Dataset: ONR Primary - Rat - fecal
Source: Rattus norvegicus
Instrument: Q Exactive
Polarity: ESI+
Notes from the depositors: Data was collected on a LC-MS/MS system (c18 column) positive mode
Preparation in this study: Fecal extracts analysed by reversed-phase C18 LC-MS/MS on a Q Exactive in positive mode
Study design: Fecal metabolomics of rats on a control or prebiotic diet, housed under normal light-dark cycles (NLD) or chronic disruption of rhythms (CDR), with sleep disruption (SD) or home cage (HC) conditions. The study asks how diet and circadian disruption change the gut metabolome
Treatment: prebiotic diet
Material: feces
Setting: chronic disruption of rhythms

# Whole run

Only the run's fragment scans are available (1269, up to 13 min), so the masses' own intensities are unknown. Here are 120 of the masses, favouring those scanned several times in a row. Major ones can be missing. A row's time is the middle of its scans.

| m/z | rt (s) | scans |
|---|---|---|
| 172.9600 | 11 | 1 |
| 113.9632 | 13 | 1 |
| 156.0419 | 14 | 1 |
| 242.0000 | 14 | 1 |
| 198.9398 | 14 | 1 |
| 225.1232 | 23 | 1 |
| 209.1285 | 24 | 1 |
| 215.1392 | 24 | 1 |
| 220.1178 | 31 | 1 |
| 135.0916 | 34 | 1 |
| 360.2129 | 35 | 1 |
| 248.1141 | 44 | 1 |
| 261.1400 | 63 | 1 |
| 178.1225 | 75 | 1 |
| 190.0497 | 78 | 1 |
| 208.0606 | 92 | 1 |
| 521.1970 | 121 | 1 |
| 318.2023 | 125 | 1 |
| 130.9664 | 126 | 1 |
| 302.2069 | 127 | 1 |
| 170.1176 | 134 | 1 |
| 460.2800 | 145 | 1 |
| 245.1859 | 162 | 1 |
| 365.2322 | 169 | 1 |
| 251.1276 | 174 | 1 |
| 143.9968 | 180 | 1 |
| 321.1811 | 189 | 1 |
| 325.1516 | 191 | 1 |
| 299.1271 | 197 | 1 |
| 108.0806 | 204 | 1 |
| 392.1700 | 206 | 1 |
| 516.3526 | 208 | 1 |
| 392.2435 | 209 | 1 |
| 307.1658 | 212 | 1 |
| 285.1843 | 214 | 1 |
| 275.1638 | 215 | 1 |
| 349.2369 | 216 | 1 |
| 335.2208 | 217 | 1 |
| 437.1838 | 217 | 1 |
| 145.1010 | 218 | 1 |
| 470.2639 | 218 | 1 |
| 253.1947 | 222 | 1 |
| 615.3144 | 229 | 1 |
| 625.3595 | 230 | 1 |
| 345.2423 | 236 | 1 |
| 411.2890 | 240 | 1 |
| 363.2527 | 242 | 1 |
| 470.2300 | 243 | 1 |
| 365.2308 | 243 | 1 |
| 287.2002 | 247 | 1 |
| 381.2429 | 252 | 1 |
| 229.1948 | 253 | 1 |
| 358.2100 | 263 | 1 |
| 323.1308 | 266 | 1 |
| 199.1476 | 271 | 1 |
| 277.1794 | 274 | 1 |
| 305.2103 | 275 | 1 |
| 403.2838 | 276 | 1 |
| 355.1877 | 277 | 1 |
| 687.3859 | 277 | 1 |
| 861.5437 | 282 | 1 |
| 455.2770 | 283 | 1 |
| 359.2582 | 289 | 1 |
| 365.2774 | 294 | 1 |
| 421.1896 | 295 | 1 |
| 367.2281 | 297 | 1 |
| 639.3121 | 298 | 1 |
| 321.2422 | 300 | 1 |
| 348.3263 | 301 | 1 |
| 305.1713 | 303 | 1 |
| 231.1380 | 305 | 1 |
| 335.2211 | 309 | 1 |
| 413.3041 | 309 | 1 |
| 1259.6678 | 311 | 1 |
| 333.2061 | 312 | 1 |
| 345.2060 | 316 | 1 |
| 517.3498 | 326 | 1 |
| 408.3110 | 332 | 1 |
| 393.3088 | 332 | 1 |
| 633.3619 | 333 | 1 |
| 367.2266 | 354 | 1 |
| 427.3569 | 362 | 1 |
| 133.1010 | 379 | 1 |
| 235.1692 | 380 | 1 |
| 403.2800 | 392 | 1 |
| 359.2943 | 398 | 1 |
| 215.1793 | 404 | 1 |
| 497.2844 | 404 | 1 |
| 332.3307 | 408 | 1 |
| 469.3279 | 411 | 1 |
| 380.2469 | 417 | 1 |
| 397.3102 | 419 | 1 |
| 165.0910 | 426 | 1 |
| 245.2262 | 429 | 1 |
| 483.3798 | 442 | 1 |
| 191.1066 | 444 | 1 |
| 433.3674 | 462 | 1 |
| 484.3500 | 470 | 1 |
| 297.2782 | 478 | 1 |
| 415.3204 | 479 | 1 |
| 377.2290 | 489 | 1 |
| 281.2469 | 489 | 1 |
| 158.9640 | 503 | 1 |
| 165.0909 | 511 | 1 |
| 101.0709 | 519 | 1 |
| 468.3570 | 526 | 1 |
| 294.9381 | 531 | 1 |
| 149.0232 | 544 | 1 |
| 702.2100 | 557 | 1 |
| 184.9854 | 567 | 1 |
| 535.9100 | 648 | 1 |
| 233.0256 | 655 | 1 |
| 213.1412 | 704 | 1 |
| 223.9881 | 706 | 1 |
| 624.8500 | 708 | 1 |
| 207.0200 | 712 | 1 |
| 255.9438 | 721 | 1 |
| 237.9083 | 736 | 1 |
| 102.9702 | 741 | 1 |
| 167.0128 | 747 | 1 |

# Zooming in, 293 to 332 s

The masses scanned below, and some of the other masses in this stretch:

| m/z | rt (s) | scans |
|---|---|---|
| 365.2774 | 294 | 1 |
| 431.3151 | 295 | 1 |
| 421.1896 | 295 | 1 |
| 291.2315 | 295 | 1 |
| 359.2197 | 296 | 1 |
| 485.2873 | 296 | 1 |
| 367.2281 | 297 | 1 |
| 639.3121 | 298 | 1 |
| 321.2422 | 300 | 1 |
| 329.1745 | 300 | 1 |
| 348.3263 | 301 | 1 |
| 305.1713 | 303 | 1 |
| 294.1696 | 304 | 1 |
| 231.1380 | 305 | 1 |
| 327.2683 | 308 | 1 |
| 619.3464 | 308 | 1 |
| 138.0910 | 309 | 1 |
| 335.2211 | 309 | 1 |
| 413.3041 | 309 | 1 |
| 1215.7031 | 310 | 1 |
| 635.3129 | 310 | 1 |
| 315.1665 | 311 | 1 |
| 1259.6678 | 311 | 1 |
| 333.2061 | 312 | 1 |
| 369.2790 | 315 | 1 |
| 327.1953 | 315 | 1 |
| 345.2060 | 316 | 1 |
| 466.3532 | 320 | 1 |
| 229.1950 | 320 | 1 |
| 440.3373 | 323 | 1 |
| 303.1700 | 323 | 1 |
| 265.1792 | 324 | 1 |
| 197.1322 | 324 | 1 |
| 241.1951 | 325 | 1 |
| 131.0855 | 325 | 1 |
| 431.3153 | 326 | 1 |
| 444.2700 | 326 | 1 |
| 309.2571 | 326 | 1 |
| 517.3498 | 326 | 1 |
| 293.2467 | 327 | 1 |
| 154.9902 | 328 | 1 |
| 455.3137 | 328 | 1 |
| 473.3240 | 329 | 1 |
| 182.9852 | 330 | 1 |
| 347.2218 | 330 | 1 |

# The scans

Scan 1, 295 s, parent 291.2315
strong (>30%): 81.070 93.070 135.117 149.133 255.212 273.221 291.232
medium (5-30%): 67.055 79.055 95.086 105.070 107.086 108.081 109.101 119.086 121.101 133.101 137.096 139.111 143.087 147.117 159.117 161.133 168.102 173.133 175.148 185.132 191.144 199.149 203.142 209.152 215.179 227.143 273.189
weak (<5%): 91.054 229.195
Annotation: Ion C19H31O2+, likely [M+H]+ of C19H30O2; structure open.
Possible structures for C19H30O2 [M+H]+ (probability): androst-5-en-3beta,17beta-diol, CC12CCC(O)CC1=CCC1C2CCC2(C)C(O)CCC12 (11%) | something else (89%)
Assigned peaks: 291.232 C19H31O2+ (precursor) | 273.221 C19H29O+ (H2O lost) | 255.212 C19H27+ (2 H2O lost) | 229.195 C17H25+ (C2H6O2 lost) | 215.179 C16H23+ (C3H8O2 lost) | 203.142 C14H19O+ (C5H12O lost) | 191.144 C13H19O+ | 175.148 C13H19+ | 173.133 C13H17+ | 161.133 C12H17+ | 159.117 C12H15+ | 149.133 C11H17+ | 147.117 C11H15+ | 139.111 C9H15O+ | 137.096 C9H13O+ | 135.117 C10H15+ | 133.101 C10H13+ | 121.101 C9H13+ | 119.086 C9H11+ | 109.101 C8H13+ | 107.086 C8H11+ | 105.070 C8H9+ | 95.086 C7H11+ | 93.070 C7H9+ | 91.054 C7H7+ | 81.070 C6H9+ | 79.055 C6H7+ | 67.055 C5H7+

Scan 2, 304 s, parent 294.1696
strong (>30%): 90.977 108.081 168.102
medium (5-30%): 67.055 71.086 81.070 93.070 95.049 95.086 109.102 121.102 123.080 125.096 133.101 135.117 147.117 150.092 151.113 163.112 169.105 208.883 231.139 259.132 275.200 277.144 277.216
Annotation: Composition C16H24NO4+; not identified further.
Assigned peaks: 277.144 C16H21O4+ (NH3 lost) | 231.139 C15H19O2+ (CH5NO2 lost) | 168.102 C9H14NO2+ | 163.112 C11H15O+ | 151.113 C10H15O+ | 150.092 C9H12NO+ | 147.117 C11H15+ | 135.117 C10H15+ | 133.101 C10H13+ | 125.096 C8H13O+ | 123.080 C8H11O+ | 121.102 C9H13+ | 109.102 C8H13+ | 108.081 C7H10N+ | 95.086 C7H11+ | 95.049 C6H7O+ | 93.070 C7H9+ | 81.070 C6H9+ | 71.086 C5H11+ | 67.055 C5H7+

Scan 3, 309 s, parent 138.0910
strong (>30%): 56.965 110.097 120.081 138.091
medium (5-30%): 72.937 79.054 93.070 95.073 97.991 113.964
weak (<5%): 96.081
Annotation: Composition C8H12NO+; not identified further.
Assigned peaks: 138.091 C8H12NO+ (precursor) | 120.081 C8H10N+ (H2O lost) | 110.097 C7H12N+ (CO lost) | 96.081 C6H10N+ (C2H2O lost) | 93.070 C7H9+ (CH3NO lost) | 79.054 C6H7+ (C2H5NO lost)

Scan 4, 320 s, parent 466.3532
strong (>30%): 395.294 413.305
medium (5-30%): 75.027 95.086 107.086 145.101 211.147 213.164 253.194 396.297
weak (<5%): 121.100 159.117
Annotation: Ion C27H48NO5+, likely [M+NH4]+ of C27H44O5; structure open. Likely class: Steroids and steroid derivatives.
Possible structures for C27H44O5 [M+NH4]+ (probability): CC(=CCCC(C)C1CCC2C3C(O)CC4CC(O)CCC4(C)C3CC(O)C12C)C(=O)O (39%) | C=CCC(CC(C)C1CCC2C3C(O)CC4CC(O)CCC4(C)C3CC(O)C12C)C(=O)O (5%) | CC(C=CC(C)C1CCC2C1C(O)CC1C2C(O)CC2CC(O)CCC21C)C(C)C(=O)O (4%) | something else (52%)
Assigned peaks: 413.305 C27H41O3+ (2 H2O + NH3 lost) | 395.294 C27H39O2+ | 253.194 C19H25+ | 213.164 C16H21+ | 211.147 C16H19+ | 159.117 C12H15+ | 145.101 C11H13+ | 121.100 C9H13+ | 107.086 C8H11+ | 95.086 C7H11+

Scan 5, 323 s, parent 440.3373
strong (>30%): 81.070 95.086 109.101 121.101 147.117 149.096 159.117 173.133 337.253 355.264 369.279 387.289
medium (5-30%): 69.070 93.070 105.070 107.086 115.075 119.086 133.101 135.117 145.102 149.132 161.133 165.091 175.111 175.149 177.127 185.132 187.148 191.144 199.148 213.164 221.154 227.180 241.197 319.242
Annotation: Composition C25H46NO5+; not identified further. Likely class: Steroids and steroid derivatives.
Assigned peaks: 387.289 C25H39O3+ (2 H2O + NH3 lost) | 369.279 C25H37O2+ | 355.264 C24H35O2+ | 337.253 C24H33O+ | 227.180 C17H23+ | 221.154 C14H21O2+ | 213.164 C16H21+ | 199.148 C15H19+ | 191.144 C13H19O+ | 187.148 C14H19+ | 185.132 C14H17+ | 177.127 C12H17O+ | 175.149 C13H19+ | 173.133 C13H17+ | 165.091 C10H13O2+ | 161.133 C12H17+ | 159.117 C12H15+ | 149.132 C11H17+ | 149.096 C10H13O+ | 147.117 C11H15+ | 145.102 C11H13+ | 135.117 C10H15+ | 133.101 C10H13+ | 121.101 C9H13+ | 119.086 C9H11+ | 115.075 C6H11O2+ | 109.101 C8H13+ | 107.086 C8H11+ | 105.070 C8H9+ | 95.086 C7H11+ | 93.070 C7H9+ | 81.070 C6H9+ | 69.070 C5H9+

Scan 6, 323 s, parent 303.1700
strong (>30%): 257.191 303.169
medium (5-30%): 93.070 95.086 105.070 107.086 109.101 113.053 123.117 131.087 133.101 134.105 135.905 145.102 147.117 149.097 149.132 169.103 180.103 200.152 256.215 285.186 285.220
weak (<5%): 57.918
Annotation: Small ions: 149.132 C11H17+, 149.097 C10H13O+, 147.117 C11H15+, 133.101 C10H13+, 123.117 C9H15+, 109.101 C8H13+, 107.086 C8H11+, 105.070 C8H9+, 95.086 C7H11+, 93.070 C7H9+.

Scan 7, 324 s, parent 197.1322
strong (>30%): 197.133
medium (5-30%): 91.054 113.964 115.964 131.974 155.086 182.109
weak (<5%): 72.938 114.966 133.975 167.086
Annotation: Ion formula probably C15H17+. A better scan would help confirm this.

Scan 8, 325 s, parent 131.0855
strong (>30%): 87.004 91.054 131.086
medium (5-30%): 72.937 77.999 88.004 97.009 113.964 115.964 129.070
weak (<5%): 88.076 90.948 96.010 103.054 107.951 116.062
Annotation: Ion formula probably C10H11+.

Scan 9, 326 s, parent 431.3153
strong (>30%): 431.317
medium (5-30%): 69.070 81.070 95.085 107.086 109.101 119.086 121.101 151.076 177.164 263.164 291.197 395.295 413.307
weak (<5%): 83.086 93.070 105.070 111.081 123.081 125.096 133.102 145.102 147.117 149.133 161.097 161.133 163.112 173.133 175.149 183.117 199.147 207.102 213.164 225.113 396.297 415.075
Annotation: Level 3: related to the [M+H-H2O]+ ion of ChenoDeoxyCholic acid, CC(CCC(=O)O)C1CCC2C3C(O)CC4CC(O)CCC4(C)C3CCC12C, with +C3H4O (+56.0262 Da). Ion formula C27H43O4+. Treat the relationship as a lead only.
Assigned peaks: 431.317 C27H43O4+ (precursor) | 413.307 C27H41O3+ (H2O lost) | 395.295 C27H39O2+ (2 H2O lost) | 263.164 C16H23O3+ | 175.149 C13H19+ | 173.133 C13H17+ | 163.112 C11H15O+ | 161.133 C12H17+ | 161.097 C11H13O+ | 149.133 C11H17+ | 147.117 C11H15+ | 145.102 C11H13+ | 133.102 C10H13+ | 125.096 C8H13O+ | 123.081 C8H11O+ | 121.101 C9H13+ | 119.086 C9H11+ | 111.081 C7H11O+ | 109.101 C8H13+ | 107.086 C8H11+ | 105.070 C8H9+ | 95.085 C7H11+ | 93.070 C7H9+ | 83.086 C6H11+ | 81.070 C6H9+ | 69.070 C5H9+

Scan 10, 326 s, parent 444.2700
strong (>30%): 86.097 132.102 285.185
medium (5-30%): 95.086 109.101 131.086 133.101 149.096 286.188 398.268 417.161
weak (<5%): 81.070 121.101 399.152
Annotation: Tentative formulas, best first: C21H38N3O7+ 0.79. If right, neutral C21H37N3O7, [M+H]+. Under C21H38N3O7+: assigned product ions: 285.185 C19H25O2+, 149.096 C10H13O+, 133.101 C10H13+, 132.102 C6H14NO2+, 131.086 C10H11+, 121.101 C9H13+, 109.101 C8H13+, 95.086 C7H11+, 86.097 C5H12N+, 81.070 C6H9+.

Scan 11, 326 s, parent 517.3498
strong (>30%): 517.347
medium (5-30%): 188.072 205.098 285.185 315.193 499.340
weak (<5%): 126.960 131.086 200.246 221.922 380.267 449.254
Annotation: Ion formula probably C29H50NaO6+. A better scan would help confirm this.
Assigned peaks: 517.347 C29H50NaO6+ (precursor) | 499.340 C29H48NaO5+ (H2O lost) | 315.193 C18H28NaO3+ | 131.086 C10H11+

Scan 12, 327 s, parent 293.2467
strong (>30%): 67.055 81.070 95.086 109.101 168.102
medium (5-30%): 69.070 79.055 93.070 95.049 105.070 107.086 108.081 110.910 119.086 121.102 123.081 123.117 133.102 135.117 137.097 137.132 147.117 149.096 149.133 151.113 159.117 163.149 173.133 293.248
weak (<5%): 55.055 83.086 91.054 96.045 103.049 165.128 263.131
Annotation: Tentatively the lipid FA 18:3 methyl ester (C19H32O2, [M+H]+).
Assigned peaks: 293.248 C19H33O2+ (precursor) | 165.128 C11H17O+ | 163.149 C12H19+ | 159.117 C12H15+ | 151.113 C10H15O+ | 149.133 C11H17+ | 149.096 C10H13O+ | 147.117 C11H15+ | 137.132 C10H17+ | 137.097 C9H13O+ | 135.117 C10H15+ | 133.102 C10H13+ | 123.117 C9H15+ | 123.081 C8H11O+ | 121.102 C9H13+ | 119.086 C9H11+ | 109.101 C8H13+ | 107.086 C8H11+ | 105.070 C8H9+ | 95.086 C7H11+ | 95.049 C6H7O+ | 93.070 C7H9+ | 91.054 C7H7+ | 83.086 C6H11+ | 81.070 C6H9+ | 79.055 C6H7+ | 69.070 C5H9+ | 67.055 C5H7+ | 55.055 C4H7+

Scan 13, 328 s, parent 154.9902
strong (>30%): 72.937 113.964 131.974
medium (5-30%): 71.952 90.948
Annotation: Likely inorganic or metal-containing ion.

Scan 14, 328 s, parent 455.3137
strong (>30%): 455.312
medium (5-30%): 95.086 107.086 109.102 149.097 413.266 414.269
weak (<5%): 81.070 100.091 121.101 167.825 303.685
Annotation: Ion formula probably C27H44NaO4+. A better scan would help confirm this.
Possible structures for C27H44O4 [M+Na]+ (probability): Calcitetrol, C=C1C(=CC=C2CCCC3(C)C2CCC3C(C)CCC(O)C(C)(C)O)CC(O)CC1O (20%) | something else (80%)
Assigned peaks: 455.312 C27H44NaO4+ (precursor) | 413.266 C24H38NaO4+ (C3H6 lost) | 149.097 C10H13O+ | 121.101 C9H13+ | 109.102 C8H13+ | 107.086 C8H11+ | 95.086 C7H11+ | 81.070 C6H9+

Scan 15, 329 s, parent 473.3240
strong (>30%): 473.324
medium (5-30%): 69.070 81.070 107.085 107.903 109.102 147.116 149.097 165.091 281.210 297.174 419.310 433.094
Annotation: [M+Na]+ of C27H46O5; a weak lead is trihydroxycholestanoic acid, CC(CCCC(C)C1CCC2C3C(O)CC4CC(O)CCC4(C)C3CC(O)C12C)C(=O)O or something close to it. This ion alone may not settle the call.
Assigned peaks: 473.324 C27H46NaO5+ (precursor) | 281.210 C17H29O3+ | 165.091 C10H13O2+ | 149.097 C10H13O+ | 109.102 C8H13+ | 107.085 C8H11+ | 81.070 C6H9+ | 69.070 C5H9+

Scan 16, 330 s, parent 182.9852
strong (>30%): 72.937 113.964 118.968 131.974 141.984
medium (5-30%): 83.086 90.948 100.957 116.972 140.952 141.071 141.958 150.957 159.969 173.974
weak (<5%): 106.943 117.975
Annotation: Likely inorganic or metal-containing ion.

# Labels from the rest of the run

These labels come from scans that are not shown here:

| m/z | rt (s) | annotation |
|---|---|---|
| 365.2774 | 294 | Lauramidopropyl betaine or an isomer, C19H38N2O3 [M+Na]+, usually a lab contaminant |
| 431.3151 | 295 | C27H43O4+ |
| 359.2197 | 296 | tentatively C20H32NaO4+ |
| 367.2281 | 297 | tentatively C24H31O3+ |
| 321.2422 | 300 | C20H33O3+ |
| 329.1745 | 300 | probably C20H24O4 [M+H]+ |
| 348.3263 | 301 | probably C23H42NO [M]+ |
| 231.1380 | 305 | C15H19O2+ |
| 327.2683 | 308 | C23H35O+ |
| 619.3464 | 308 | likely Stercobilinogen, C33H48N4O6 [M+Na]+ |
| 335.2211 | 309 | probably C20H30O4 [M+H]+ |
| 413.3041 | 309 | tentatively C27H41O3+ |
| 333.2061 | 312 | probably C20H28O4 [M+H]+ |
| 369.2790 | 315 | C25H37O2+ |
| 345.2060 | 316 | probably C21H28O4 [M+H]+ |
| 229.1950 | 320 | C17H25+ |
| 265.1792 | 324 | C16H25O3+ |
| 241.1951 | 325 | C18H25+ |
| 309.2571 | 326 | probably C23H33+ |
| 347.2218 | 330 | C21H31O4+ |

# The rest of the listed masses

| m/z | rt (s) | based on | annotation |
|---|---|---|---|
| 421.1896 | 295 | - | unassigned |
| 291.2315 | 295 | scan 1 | probably C19H30O2 [M+H]+ |
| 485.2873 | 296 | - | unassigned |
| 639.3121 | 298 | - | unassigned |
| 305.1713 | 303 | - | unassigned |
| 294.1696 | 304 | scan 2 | C16H24NO4+ |
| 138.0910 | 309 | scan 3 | C8H12NO+ |
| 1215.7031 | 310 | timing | probably [2M+Na]+ of the molecule that gives 619.3464 (likely Stercobilinogen) |
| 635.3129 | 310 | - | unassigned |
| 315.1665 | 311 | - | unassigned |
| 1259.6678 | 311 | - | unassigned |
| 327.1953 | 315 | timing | probably [M+H-H2O]+ of the molecule that gives 345.2060 (C21H28O4) |
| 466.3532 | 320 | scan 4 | probably C27H44O5 [M+NH4]+ |
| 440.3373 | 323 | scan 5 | C25H46NO5+ |
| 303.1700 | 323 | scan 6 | unassigned |
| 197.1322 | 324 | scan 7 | tentatively C15H17+ |
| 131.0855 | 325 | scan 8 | tentatively C10H11+ |
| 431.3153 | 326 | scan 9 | C27H43O4+ |
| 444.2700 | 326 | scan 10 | unassigned |
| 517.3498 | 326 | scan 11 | tentatively C29H50NaO6+ |
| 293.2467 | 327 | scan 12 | tentatively FA 18:3 methyl ester, C19H32O2 [M+H]+ |
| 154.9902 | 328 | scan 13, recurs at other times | probably an inorganic or metal-containing ion (perhaps background, or a peak's tail) |
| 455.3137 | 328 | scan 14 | tentatively C27H44NaO4+ |
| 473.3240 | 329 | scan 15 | tentatively trihydroxycholestanoic acid or an isomer, C27H46O5 [M+Na]+ |
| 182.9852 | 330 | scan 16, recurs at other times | probably an inorganic or metal-containing ion (perhaps background, or a peak's tail) |

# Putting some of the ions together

- At 308 s, 2 masses probably come from one molecule, likely Stercobilinogen (C33H48N4O6): 619.3464 [M+Na]+ and 1215.7031 [2M+Na]+.
- At 316 s, 2 masses probably come from one molecule, C21H28O4: 345.2060 [M+H]+ and 327.1953 [M+H-H2O]+.